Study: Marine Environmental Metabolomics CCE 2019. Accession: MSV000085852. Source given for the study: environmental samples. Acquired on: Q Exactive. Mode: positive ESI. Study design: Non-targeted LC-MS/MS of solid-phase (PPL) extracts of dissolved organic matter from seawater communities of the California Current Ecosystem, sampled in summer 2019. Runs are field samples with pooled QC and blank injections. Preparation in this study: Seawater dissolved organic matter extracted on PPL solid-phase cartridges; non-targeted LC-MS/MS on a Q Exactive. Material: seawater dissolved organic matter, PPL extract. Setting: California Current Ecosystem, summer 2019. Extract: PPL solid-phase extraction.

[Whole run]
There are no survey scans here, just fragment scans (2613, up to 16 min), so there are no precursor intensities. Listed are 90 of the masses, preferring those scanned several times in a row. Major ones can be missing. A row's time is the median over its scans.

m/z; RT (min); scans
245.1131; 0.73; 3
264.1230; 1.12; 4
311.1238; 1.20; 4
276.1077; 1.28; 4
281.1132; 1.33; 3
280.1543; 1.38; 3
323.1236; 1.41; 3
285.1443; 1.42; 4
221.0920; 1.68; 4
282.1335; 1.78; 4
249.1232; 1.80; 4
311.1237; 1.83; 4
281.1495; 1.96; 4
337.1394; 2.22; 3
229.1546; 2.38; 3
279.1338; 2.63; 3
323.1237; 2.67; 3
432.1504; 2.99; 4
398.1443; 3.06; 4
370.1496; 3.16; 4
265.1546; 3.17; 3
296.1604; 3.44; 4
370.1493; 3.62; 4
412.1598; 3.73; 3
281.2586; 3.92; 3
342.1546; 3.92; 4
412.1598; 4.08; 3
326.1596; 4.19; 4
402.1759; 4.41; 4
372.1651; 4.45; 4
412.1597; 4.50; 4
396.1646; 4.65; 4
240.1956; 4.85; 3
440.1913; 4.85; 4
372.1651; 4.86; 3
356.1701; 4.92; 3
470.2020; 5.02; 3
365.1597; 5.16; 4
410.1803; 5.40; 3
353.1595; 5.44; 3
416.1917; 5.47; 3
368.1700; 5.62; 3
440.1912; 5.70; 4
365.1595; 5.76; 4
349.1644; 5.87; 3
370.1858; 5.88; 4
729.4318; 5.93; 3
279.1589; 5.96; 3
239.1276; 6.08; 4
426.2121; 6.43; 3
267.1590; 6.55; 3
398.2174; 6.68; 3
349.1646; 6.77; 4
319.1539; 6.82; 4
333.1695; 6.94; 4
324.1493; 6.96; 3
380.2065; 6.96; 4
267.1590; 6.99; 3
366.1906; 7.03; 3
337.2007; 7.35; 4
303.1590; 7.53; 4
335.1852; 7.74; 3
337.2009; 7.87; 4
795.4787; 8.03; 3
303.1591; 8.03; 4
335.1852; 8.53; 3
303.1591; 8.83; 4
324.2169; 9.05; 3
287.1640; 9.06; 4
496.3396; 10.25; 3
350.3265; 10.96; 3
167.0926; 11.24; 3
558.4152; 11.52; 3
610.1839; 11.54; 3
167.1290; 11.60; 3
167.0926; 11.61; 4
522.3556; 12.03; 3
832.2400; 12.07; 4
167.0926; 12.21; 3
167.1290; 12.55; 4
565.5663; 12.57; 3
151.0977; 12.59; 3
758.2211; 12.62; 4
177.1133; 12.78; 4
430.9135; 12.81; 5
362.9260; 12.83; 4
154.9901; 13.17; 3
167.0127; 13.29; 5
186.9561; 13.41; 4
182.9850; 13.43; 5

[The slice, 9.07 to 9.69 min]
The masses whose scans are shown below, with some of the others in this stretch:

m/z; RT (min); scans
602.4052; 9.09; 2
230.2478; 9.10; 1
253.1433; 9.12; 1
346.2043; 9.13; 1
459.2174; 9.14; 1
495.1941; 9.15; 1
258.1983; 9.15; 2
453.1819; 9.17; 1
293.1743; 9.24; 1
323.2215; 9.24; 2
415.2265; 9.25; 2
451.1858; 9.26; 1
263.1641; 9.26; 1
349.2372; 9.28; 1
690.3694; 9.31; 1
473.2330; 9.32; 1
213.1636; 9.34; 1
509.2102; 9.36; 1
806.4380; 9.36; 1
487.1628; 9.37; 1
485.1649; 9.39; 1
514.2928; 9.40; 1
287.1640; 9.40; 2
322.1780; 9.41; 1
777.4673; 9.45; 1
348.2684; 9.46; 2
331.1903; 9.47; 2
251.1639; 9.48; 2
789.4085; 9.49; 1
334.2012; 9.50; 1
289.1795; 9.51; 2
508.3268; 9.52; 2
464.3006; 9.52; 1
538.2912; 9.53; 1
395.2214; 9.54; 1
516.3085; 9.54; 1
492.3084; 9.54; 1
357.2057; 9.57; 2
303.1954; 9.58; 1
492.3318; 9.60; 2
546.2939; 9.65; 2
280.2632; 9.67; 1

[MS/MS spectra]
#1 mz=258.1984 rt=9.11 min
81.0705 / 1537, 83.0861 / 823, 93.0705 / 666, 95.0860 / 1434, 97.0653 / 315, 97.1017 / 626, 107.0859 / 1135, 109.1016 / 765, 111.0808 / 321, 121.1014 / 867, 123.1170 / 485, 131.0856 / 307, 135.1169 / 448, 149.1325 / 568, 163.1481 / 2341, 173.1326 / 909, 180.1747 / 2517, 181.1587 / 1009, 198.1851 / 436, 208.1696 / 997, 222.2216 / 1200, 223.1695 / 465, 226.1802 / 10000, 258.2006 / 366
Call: Neutral losses: HCl to 222.2216. By mass alone: 173.1326 C13H17+, 163.1481 C12H19+, 149.1325 C11H17+, 109.1016 C8H13+, 107.0859 C8H11+, 97.1017 C7H13+, 95.0860 C7H11+, 93.0705 C7H9+, 83.0861 C6H11+, 81.0705 C6H9+. No formula scored well. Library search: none.

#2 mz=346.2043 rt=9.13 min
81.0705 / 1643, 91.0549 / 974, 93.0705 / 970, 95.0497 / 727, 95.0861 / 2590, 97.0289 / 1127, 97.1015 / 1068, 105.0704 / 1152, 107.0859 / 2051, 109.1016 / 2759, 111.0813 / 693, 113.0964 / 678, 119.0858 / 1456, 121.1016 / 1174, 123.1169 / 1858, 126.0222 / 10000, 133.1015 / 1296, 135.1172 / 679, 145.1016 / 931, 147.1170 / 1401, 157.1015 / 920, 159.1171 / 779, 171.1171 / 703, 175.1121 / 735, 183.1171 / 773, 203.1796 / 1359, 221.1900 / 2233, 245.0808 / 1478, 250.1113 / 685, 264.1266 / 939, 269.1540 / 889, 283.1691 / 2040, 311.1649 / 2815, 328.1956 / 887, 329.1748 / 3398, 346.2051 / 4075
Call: C17H32NO4S+; most likely C17H31NO4S as [M+H]+. No structure assigned. Confidence 0.72.
Candidates for C17H31NO4S [M+H]+, with the chance of each: CC(C)=CCCC(C)=CCCC(C)CC(=O)NCCS(=O)(=O)O (in silico): 0.13 | none of these: 0.87
Annotated peaks: 81.0705: C6H9+ | 91.0549: C7H7+ | 93.0705: C7H9+ | 95.0497: C6H7O+ | 95.0861: C7H11+ | 97.0289: C5H5O2+ | 97.1015: C7H13+ | 105.0704: C8H9+ | 107.0859: C8H11+ | 109.1016: C8H13+ | 111.0813: C7H11O+ | 113.0964: C7H13O+ | 119.0858: C9H11+ | 123.1169: C9H15+ | 126.0222: C2H8NO3S+ | 135.1172: C10H15+ | 147.1170: C11H15+ | 159.1171: C12H15+ | 171.1171: C13H15+ | 175.1121: C12H15O+ | 183.1171: C14H15+ | 203.1796: C15H23+ | 221.1900: C15H25O+ (C2H7NO3S lost) | 250.1113: C10H20NO4S+ (C7H12 lost) | 264.1266: C11H22NO4S+ (C6H10 lost) | 328.1956: C17H30NO3S+ (H2O lost) | 346.2051: C17H32NO4S+ (precursor)

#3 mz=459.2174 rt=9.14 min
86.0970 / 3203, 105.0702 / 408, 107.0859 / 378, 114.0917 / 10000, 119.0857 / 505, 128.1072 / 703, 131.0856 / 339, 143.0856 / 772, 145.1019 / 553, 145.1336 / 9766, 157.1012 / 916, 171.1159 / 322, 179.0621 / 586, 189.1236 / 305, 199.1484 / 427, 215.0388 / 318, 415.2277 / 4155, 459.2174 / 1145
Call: Tentative composition C23H37Cl2N2O3+. Confidence 0.65.
Annotated peaks: 86.0970: C5H12N+ | 105.0702: C8H9+ | 114.0917: C6H12NO+ | 119.0857: C9H11+ | 128.1072: C7H14NO+ | 143.0856: C11H11+ | 145.1336: C7H17N2O+ | 179.0621: C11H12Cl+ | 199.1484: C15H19+ | 415.2277: C22H37Cl2N2O+ (CO2 lost) | 459.2174: C23H37Cl2N2O3+ (precursor)

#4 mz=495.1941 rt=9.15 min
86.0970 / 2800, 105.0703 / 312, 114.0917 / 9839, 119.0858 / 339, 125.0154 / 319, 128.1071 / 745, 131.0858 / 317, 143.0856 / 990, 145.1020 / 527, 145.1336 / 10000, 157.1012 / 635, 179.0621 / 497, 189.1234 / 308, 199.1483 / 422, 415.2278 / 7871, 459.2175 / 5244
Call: By mass alone: 145.1336 C7H17N2O+, 143.0856 C11H11+, 128.1071 C7H14NO+, 114.0917 C6H12NO+, 86.0970 C5H12N+. No formula scored well. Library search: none.

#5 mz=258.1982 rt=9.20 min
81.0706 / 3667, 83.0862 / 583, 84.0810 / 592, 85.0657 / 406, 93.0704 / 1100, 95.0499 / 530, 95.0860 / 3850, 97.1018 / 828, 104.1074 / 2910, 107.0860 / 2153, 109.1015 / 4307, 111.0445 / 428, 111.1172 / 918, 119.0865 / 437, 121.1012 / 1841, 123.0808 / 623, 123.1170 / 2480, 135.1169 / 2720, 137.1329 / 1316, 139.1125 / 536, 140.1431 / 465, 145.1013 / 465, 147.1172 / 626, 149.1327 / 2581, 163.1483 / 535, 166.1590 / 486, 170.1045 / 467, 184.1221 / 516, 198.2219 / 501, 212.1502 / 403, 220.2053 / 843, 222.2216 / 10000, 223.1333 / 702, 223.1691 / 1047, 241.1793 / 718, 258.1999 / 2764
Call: Neutral losses: HCl to 222.2216. By mass alone: 163.1483 C12H19+, 149.1327 C11H17+, 147.1172 C11H15+, 137.1329 C10H17+, 135.1169 C10H15+, 123.1170 C9H15+, 111.1172 C8H15+, 109.1015 C8H13+, 107.0860 C8H11+, 97.1018 C7H13+, 95.0860 C7H11+, 93.0704 C7H9+, 84.0810 C5H10N+, 83.0862 C6H11+, 81.0706 C6H9+. No formula scored well. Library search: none.

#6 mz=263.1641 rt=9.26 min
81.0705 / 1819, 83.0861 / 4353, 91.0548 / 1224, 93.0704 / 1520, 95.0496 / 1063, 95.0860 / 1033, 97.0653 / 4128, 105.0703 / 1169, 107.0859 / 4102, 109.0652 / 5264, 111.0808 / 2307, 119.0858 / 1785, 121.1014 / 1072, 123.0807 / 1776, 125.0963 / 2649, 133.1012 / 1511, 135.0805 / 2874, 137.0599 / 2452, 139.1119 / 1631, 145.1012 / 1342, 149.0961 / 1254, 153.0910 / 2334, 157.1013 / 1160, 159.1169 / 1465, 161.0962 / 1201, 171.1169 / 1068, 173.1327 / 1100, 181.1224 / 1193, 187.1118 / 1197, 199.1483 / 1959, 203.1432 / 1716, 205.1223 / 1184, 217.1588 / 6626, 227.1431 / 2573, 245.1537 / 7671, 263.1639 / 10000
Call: Level 3: related to the [M+H]+ ion of Rupestonic acid, C=C(C(=O)O)C1CCC(C)C2CC(=O)C(C)=C2C1, with +CH2 (+14.0157 Da). Formula C16H22O3, [M+H]+. The link is tentative.
Annotated peaks: 81.0705: C6H9+ (C10H14O3 lost) | 91.0548: C7H7+ (C9H16O3 lost) | 93.0704: C7H9+ (C9H14O3 lost) | 95.0496: C6H7O+ (C10H16O2 lost) | 95.0860: C7H11+ (C9H12O3 lost) | 97.0653: C6H9O+ (C10H14O2 lost) | 105.0703: C8H9+ (C8H14O3 lost) | 107.0859: C8H11+ (C8H12O3 lost) | 109.0652: C7H9O+ (C9H14O2 lost) | 111.0808: C7H11O+ (C9H12O2 lost) | 119.0858: C9H11+ (C7H12O3 lost) | 123.0807: C8H11O+ (C8H12O2 lost) | 125.0963: C8H13O+ (C8H10O2 lost) | 135.0805: C9H11O+ (C7H12O2 lost) | 137.0599: C8H9O2+ (C8H14O lost) | 149.0961: C10H13O+ (C6H10O2 lost) | 153.0910: C9H13O2+ (C7H10O lost) | 159.1169: C12H15+ (C4H8O3 lost) | 161.0962: C11H13O+ (C5H10O2 lost) | 171.1169: C13H15+ (C3H8O3 lost) | 173.1327: C13H17+ (C3H6O3 lost) | 187.1118: C13H15O+ (C3H8O2 lost) | 199.1483: C15H19+ (CH2O2 + H2O lost) | 203.1432: C14H19O+ (C2H4O2 lost) | 217.1588: C15H21O+ (CH2O2 lost) | 227.1431: C16H19O+ (2 H2O lost) | 245.1537: C16H21O2+ (H2O lost) | 263.1639: C16H23O3+ (precursor)

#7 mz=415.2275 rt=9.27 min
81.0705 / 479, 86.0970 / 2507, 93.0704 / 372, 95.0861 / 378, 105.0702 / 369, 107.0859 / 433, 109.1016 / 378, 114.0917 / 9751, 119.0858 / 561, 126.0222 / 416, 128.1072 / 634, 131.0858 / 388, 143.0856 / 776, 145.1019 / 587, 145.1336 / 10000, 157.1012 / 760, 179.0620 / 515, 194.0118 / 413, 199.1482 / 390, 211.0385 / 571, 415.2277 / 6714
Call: By mass alone: 145.1336 C7H17N2O+, 143.0856 C11H11+, 128.1072 C7H14NO+, 119.0858 C9H11+, 114.0917 C6H12NO+, 86.0970 C5H12N+. No formula scored well. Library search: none.

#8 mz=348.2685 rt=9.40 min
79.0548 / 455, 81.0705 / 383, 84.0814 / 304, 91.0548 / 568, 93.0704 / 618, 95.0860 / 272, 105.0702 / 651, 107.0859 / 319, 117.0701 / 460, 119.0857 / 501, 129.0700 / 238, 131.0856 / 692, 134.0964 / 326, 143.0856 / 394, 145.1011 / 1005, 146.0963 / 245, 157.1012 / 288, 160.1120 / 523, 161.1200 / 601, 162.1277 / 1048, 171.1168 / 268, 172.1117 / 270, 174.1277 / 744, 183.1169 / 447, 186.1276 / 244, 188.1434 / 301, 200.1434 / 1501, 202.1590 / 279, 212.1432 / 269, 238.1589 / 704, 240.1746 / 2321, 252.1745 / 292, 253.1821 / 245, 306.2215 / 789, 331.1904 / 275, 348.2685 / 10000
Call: Tentative composition C25H34N+. Confidence 0.65.
Annotated peaks: 79.0548: C6H7+ | 81.0705: C6H9+ | 84.0814: C5H10N+ | 91.0548: C7H7+ | 93.0704: C7H9+ | 95.0860: C7H11+ | 105.0702: C8H9+ | 107.0859: C8H11+ | 117.0701: C9H9+ | 119.0857: C9H11+ | 129.0700: C10H9+ | 131.0856: C10H11+ | 134.0964: C9H12N+ | 143.0856: C11H11+ | 146.0963: C10H12N+ | 160.1120: C11H14N+ (C14H20 lost) | 161.1200: C11H15N+• | 162.1277: C11H16N+ (C14H18 lost) | 171.1168: C13H15+ (C12H19N lost) | 172.1117: C12H14N+ (C13H20 lost) | 174.1277: C12H16N+ (C13H18 lost) | 183.1169: C14H15+ (C11H19N lost) | 186.1276: C13H16N+ (C12H18 lost) | 188.1434: C13H18N+ (C12H16 lost) | 200.1434: C14H18N+ (C11H16 lost) | 202.1590: C14H20N+ (C11H14 lost) | 212.1432: C15H18N+ (C10H16 lost) | 238.1589: C17H20N+ (C8H14 lost) | 240.1746: C17H22N+ (C8H12 lost) | 252.1745: C18H22N+ (C7H12 lost) | 306.2215: C22H28N+ (C3H6 lost) | 348.2685: C25H34N+ (precursor)

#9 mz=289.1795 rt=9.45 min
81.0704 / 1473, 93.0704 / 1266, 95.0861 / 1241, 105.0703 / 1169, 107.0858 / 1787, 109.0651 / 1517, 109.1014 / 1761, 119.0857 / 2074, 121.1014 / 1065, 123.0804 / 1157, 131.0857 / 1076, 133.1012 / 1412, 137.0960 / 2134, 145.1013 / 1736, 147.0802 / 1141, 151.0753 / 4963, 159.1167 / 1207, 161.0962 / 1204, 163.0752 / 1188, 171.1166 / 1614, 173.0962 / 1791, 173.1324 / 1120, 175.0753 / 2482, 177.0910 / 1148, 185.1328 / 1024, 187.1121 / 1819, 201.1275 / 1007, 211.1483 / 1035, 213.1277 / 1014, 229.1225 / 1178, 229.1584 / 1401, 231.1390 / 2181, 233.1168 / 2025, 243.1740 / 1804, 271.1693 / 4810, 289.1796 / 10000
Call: Ion formula C18H25O3+; adduct and structure open. Confidence 1.00.
Annotated peaks: 81.0704: C6H9+ | 93.0704: C7H9+ (C11H16O3 lost) | 95.0861: C7H11+ (C11H14O3 lost) | 105.0703: C8H9+ (C10H16O3 lost) | 107.0858: C8H11+ (C10H14O3 lost) | 109.0651: C7H9O+ (C11H16O2 lost) | 109.1014: C8H13+ (C10H12O3 lost) | 119.0857: C9H11+ (C9H14O3 lost) | 123.0804: C8H11O+ (C10H14O2 lost) | 131.0857: C10H11+ (C8H14O3 lost) | 137.0960: C9H13O+ (C9H12O2 lost) | 147.0802: C10H11O+ (C8H14O2 lost) | 151.0753: C9H11O2+ (C9H14O lost) | 159.1167: C12H15+ (C6H10O3 lost) | 161.0962: C11H13O+ (C7H12O2 lost) | 163.0752: C10H11O2+ (C8H14O lost) | 171.1166: C13H15+ (C5H10O3 lost) | 173.0962: C12H13O+ (C6H12O2 lost) | 173.1324: C13H17+ (C5H8O3 lost) | 175.0753: C11H11O2+ (C7H14O lost) | 177.0910: C11H13O2+ (C7H12O lost) | 185.1328: C14H17+ (C4H8O3 lost) | 187.1121: C13H15O+ (C5H10O2 lost) | 201.1275: C14H17O+ (C4H8O2 lost) | 211.1483: C16H19+ (C2H6O3 lost) | 213.1277: C15H17O+ (C3H8O2 lost) | 229.1225: C15H17O2+ (C3H8O lost) | 229.1584: C16H21O+ (C2H4O2 lost) | 231.1390: C15H19O2+ (C3H6O lost) | 271.1693: C18H23O2+ (H2O lost) | 289.1796: C18H25O3+ (precursor)

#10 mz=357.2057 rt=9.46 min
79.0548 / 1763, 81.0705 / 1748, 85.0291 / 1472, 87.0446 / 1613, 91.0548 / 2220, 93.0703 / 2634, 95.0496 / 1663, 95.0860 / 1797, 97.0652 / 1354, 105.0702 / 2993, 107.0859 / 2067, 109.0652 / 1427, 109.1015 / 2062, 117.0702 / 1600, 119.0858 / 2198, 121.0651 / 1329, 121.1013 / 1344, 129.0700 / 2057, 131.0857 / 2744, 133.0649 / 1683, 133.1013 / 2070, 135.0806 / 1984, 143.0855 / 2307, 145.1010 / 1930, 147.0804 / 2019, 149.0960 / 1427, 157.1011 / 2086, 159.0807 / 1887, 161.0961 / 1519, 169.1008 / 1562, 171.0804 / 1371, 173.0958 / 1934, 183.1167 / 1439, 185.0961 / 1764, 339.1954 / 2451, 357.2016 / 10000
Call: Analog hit: Canrenoic acid | CC12CCC(=O)C=C1C=CC1C2CCC2(C)C1CCC2(O)CCC(=O)O | [M+H-H2O]+ | delta +15.9949 | +O. That gives C22H29O4+. Treat the relationship as a lead only.
Annotated peaks: 79.0548: C6H7+ | 81.0705: C6H9+ | 91.0548: C7H7+ | 93.0703: C7H9+ | 95.0496: C6H7O+ | 95.0860: C7H11+ | 97.0652: C6H9O+ | 105.0702: C8H9+ | 107.0859: C8H11+ | 109.0652: C7H9O+ | 117.0702: C9H9+ | 119.0858: C9H11+ | 121.0651: C8H9O+ | 129.0700: C10H9+ | 131.0857: C10H11+ | 133.0649: C9H9O+ | 135.0806: C9H11O+ | 143.0855: C11H11+ | 147.0804: C10H11O+ | 149.0960: C10H13O+ | 159.0807: C11H11O+ (C11H18O3 lost) | 161.0961: C11H13O+ (C11H16O3 lost) | 169.1008: C13H13+ (C9H16O4 lost) | 171.0804: C12H11O+ (C10H18O3 lost) | 173.0958: C12H13O+ (C10H16O3 lost) | 183.1167: C14H15+ (C8H14O4 lost) | 185.0961: C13H13O+ (C9H16O3 lost) | 339.1954: C22H27O3+ (H2O lost)

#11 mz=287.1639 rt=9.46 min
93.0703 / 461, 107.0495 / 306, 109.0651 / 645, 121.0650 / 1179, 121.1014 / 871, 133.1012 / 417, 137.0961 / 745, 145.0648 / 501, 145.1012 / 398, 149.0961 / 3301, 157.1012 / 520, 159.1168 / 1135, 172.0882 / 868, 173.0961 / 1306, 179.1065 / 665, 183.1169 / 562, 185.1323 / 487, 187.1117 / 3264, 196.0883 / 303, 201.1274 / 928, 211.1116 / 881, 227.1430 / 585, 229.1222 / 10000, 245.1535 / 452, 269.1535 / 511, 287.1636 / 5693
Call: Ion formula C18H23O3+; adduct and structure open. Confidence 1.00.
Annotated peaks: 93.0703: C7H9+ (C11H14O3 lost) | 109.0651: C7H9O+ (C11H14O2 lost) | 121.0650: C8H9O+ (C10H14O2 lost) | 137.0961: C9H13O+ (C9H10O2 lost) | 145.0648: C10H9O+ (C8H14O2 lost) | 149.0961: C10H13O+ (C8H10O2 lost) | 159.1168: C12H15+ (C6H8O3 lost) | 173.0961: C12H13O+ (C6H10O2 lost) | 179.1065: C11H15O2+ (C7H8O lost) | 183.1169: C14H15+ (C4H8O3 lost) | 185.1323: C14H17+ (C4H6O3 lost) | 187.1117: C13H15O+ (C5H8O2 lost) | 201.1274: C14H17O+ (C4H6O2 lost) | 211.1116: C15H15O+ (C3H8O2 lost) | 227.1430: C16H19O+ (C2H4O2 lost) | 229.1222: C15H17O2+ (C3H6O lost) | 245.1535: C16H21O2+ (C2H2O lost) | 269.1535: C18H21O2+ (H2O lost) | 287.1636: C18H23O3+ (precursor)

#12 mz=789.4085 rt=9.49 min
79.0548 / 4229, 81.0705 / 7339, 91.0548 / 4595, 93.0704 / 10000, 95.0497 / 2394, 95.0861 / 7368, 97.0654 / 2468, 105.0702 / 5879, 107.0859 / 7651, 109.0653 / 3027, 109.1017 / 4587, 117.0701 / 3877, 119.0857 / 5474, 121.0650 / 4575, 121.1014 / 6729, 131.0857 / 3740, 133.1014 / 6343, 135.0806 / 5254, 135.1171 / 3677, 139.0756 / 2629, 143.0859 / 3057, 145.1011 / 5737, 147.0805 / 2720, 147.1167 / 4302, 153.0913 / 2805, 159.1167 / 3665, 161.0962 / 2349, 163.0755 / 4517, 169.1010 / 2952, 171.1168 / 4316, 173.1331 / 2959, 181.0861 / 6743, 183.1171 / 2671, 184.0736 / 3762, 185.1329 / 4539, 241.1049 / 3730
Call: By mass alone: 173.1331 C13H17+, 171.1168 C13H15+, 161.0962 C11H13O+, 147.0805 C10H11O+, 143.0859 C11H11+, 135.1171 C10H15+, 135.0806 C9H11O+, 131.0857 C10H11+, 121.0650 C8H9O+, 119.0857 C9H11+, 117.0701 C9H9+, 109.1017 C8H13+, 109.0653 C7H9O+, 107.0859 C8H11+, 105.0702 C8H9+, 97.0654 C6H9O+, 95.0861 C7H11+, 95.0497 C6H7O+, 93.0704 C7H9+, 91.0548 C7H7+, 81.0705 C6H9+, 79.0548 C6H7+. No formula scored well. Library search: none.

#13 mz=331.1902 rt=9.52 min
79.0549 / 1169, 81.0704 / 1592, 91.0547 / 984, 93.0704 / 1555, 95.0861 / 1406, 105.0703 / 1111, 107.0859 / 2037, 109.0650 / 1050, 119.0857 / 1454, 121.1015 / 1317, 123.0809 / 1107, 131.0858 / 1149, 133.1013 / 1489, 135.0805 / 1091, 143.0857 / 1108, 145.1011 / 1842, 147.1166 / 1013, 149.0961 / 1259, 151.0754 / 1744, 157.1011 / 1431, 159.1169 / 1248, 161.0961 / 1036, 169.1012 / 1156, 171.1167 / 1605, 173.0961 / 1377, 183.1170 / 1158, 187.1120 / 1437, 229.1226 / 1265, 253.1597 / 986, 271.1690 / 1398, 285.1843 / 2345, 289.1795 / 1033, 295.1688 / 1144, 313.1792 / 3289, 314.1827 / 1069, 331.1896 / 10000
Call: Ion formula C20H27O4+; adduct and structure open. Confidence 1.00.
Annotated peaks: 79.0549: C6H7+ | 81.0704: C6H9+ | 91.0547: C7H7+ | 93.0704: C7H9+ | 95.0861: C7H11+ | 105.0703: C8H9+ | 107.0859: C8H11+ | 109.0650: C7H9O+ | 119.0857: C9H11+ | 123.0809: C8H11O+ | 131.0858: C10H11+ | 135.0805: C9H11O+ (C11H16O3 lost) | 143.0857: C11H11+ (C9H16O4 lost) | 147.1166: C11H15+ (C9H12O4 lost) | 149.0961: C10H13O+ (C10H14O3 lost) | 151.0754: C9H11O2+ (C11H16O2 lost) | 159.1169: C12H15+ (C8H12O4 lost) | 161.0961: C11H13O+ (C9H14O3 lost) | 169.1012: C13H13+ (C7H14O4 lost) | 171.1167: C13H15+ (C7H12O4 lost) | 173.0961: C12H13O+ (C8H14O3 lost) | 183.1170: C14H15+ (C6H12O4 lost) | 187.1120: C13H15O+ (C7H12O3 lost) | 229.1226: C15H17O2+ (C5H10O2 lost) | 253.1597: C18H21O+ (C2H6O3 lost) | 331.1896: C20H27O4+ (precursor)

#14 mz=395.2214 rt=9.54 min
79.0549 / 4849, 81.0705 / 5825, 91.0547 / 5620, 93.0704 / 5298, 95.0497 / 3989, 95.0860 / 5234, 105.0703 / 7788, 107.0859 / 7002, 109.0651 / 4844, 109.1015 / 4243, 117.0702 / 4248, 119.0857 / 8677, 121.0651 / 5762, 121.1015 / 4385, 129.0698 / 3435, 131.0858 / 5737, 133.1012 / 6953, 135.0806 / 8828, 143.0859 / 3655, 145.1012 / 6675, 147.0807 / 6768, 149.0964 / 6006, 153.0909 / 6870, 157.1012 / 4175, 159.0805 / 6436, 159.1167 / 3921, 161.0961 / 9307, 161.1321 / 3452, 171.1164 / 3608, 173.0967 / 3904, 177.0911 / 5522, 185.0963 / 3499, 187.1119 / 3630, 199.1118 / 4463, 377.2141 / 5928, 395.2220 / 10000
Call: Ion formula C25H31O4+; adduct and structure open. Confidence 1.00.
Annotated peaks: 79.0549: C6H7+ | 81.0705: C6H9+ | 91.0547: C7H7+ | 93.0704: C7H9+ | 95.0497: C6H7O+ | 95.0860: C7H11+ | 105.0703: C8H9+ | 107.0859: C8H11+ | 109.0651: C7H9O+ | 109.1015: C8H13+ | 117.0702: C9H9+ | 119.0857: C9H11+ | 121.0651: C8H9O+ | 129.0698: C10H9+ | 131.0858: C10H11+ | 135.0806: C9H11O+ | 143.0859: C11H11+ | 147.0807: C10H11O+ | 149.0964: C10H13O+ | 153.0909: C9H13O2+ | 159.0805: C11H11O+ | 159.1167: C12H15+ | 161.0961: C11H13O+ | 161.1321: C12H17+ | 171.1164: C13H15+ | 173.0967: C12H13O+ | 177.0911: C11H13O2+ | 185.0963: C13H13O+ | 187.1119: C13H15O+ | 199.1118: C14H15O+ (C11H16O3 lost) | 395.2220: C25H31O4+ (precursor)

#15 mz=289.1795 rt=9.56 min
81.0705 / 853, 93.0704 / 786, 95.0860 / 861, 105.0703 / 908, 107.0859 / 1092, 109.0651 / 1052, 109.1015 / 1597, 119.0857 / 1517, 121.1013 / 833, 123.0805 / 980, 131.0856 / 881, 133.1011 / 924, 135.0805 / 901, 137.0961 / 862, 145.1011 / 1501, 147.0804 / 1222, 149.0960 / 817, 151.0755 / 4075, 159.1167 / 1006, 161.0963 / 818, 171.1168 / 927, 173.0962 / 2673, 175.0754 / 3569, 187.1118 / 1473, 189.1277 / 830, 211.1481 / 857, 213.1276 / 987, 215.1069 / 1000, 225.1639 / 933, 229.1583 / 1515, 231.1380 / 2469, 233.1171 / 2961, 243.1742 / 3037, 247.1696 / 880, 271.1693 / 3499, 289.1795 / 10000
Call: Ion formula C18H25O3+; adduct and structure open. Confidence 1.00.
Annotated peaks: 81.0705: C6H9+ | 93.0704: C7H9+ (C11H16O3 lost) | 95.0860: C7H11+ (C11H14O3 lost) | 105.0703: C8H9+ (C10H16O3 lost) | 107.0859: C8H11+ (C10H14O3 lost) | 109.0651: C7H9O+ (C11H16O2 lost) | 109.1015: C8H13+ (C10H12O3 lost) | 119.0857: C9H11+ (C9H14O3 lost) | 123.0805: C8H11O+ (C10H14O2 lost) | 131.0856: C10H11+ (C8H14O3 lost) | 135.0805: C9H11O+ (C9H14O2 lost) | 137.0961: C9H13O+ (C9H12O2 lost) | 147.0804: C10H11O+ (C8H14O2 lost) | 149.0960: C10H13O+ (C8H12O2 lost) | 151.0755: C9H11O2+ (C9H14O lost) | 159.1167: C12H15+ (C6H10O3 lost) | 161.0963: C11H13O+ (C7H12O2 lost) | 171.1168: C13H15+ (C5H10O3 lost) | 173.0962: C12H13O+ (C6H12O2 lost) | 175.0754: C11H11O2+ (C7H14O lost) | 187.1118: C13H15O+ (C5H10O2 lost) | 189.1277: C13H17O+ (C5H8O2 lost) | 211.1481: C16H19+ (C2H6O3 lost) | 213.1276: C15H17O+ (C3H8O2 lost) | 215.1069: C14H15O2+ (C4H10O lost) | 225.1639: C17H21+ (CH2O2 + H2O lost) | 229.1583: C16H21O+ (C2H4O2 lost) | 231.1380: C15H19O2+ (C3H6O lost) | 233.1171: C14H17O3+ (C4H8 lost) | 243.1742: C17H23O+ (CH2O2 lost) | 247.1696: C16H23O2+ (C2H2O lost) | 271.1693: C18H23O2+ (H2O lost) | 289.1795: C18H25O3+ (precursor)

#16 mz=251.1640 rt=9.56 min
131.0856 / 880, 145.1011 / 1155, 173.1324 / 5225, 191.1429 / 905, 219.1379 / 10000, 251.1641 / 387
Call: C15H23O3+; most likely C15H22O3 as [M+H]+. No structure assigned. Confidence 0.96.
Candidates for C15H22O3 [M+H]+, with the chance of each: C=C1C2CCC(C)(C)C1CCC(=O)C2C(=O)OC: 0.06 | 3-(2-adamantyl)-2-(methoxymethyl)prop-2-enoic acid, COCC(=CC1C2CC3CC(C2)CC1C3)C(=O)O: 0.04 | none of these: 0.90
Annotated peaks: 131.0856: C10H11+ (C5H12O3 lost) | 173.1324: C13H17+ (C2H6O3 lost) | 191.1429: C13H19O+ (C2H4O2 lost) | 219.1379: C14H19O2+ (CH4O lost) | 251.1641: C15H23O3+ (precursor)

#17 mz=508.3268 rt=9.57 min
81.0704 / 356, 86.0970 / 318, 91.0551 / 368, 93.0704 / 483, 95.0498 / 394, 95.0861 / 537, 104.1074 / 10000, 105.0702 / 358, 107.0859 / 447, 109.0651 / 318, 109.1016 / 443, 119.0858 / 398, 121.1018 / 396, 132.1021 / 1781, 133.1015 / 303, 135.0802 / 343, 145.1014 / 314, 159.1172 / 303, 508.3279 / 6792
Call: Tentative composition C28H46NO7+. A better scan would help confirm this. Confidence 0.90.
Annotated peaks: 93.0704: C7H9+ | 95.0861: C7H11+ | 104.1074: C5H14NO+ | 107.0859: C8H11+ | 109.1016: C8H13+ | 132.1021: C6H14NO2+ | 508.3279: C28H46NO7+ (precursor)

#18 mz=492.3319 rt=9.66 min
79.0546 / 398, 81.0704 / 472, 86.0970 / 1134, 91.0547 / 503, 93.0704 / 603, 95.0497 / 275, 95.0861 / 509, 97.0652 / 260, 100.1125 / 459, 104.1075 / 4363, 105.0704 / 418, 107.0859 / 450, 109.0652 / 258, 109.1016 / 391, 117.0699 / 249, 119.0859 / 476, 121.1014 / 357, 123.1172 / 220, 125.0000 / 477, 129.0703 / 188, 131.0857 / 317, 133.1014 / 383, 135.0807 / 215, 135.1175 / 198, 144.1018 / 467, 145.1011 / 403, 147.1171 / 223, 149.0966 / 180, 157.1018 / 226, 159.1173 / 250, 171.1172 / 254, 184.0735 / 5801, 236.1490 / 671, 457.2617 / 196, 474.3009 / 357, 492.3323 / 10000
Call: Lipid: LDGTS 18:5 (C28H45NO6, [M+H]+). The chain is known only by its carbons and double bonds.
Annotated peaks: 79.0546: C6H7+ | 81.0704: C6H9+ | 91.0547: C7H7+ | 93.0704: C7H9+ | 95.0497: C6H7O+ | 95.0861: C7H11+ | 97.0652: C6H9O+ | 100.1125: C6H14N+ | 105.0704: C8H9+ | 107.0859: C8H11+ | 109.0652: C7H9O+ | 109.1016: C8H13+ | 117.0699: C9H9+ | 119.0859: C9H11+ | 131.0857: C10H11+ | 144.1018: C7H14NO2+ | 159.1173: C12H15+ | 171.1172: C13H15+ | 236.1490: C10H22NO5+ | 492.3323: C28H46NO6+ (precursor)

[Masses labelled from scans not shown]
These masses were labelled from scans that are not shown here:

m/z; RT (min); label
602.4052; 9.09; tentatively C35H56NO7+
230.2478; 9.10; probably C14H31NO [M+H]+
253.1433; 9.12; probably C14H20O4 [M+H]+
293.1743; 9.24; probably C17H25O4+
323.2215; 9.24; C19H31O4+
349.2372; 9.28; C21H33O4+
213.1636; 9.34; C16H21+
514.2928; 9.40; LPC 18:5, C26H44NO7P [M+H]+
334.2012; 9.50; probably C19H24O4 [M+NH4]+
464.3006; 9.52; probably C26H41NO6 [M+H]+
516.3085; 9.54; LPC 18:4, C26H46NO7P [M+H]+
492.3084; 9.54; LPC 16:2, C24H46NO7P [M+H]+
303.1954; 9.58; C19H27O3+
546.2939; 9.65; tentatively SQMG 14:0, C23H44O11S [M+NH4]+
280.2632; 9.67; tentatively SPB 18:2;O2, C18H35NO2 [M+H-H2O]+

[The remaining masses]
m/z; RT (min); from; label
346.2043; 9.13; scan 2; probably C17H31NO4S [M+H]+
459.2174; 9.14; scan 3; tentatively C23H37Cl2N2O3+
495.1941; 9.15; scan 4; unknown
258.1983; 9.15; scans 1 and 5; unknown
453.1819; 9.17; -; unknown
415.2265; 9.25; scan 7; unknown
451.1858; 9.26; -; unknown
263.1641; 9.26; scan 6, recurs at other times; probably C16H22O3 [M+H]+ (perhaps background, or a peak's tail)
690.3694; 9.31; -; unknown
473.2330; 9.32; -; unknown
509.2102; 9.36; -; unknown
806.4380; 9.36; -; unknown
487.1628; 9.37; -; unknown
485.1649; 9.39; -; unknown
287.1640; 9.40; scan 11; C18H23O3+
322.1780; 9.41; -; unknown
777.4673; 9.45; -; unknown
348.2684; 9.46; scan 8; tentatively C25H34N+
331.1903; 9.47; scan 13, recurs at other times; C20H27O4+ (perhaps background, or a peak's tail)
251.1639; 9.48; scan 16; probably C15H22O3 [M+H]+
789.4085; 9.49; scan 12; unknown
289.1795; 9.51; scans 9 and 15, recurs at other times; C18H25O3+ (perhaps background, or a peak's tail)
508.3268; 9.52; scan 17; tentatively C28H46NO7+
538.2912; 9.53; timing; probably [M+Na]+ of the molecule that gives 516.3085 (LPC 18:4)
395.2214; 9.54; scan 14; C25H31O4+
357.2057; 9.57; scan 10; C22H29O4+
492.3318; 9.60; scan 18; LDGTS 18:5, C28H45NO6 [M+H]+

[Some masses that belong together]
- At 9.54 min, 2 masses probably come from one molecule, LPC 18:4 (C26H46NO7P): 516.3085 [M+H]+ and 538.2912 [M+Na]+.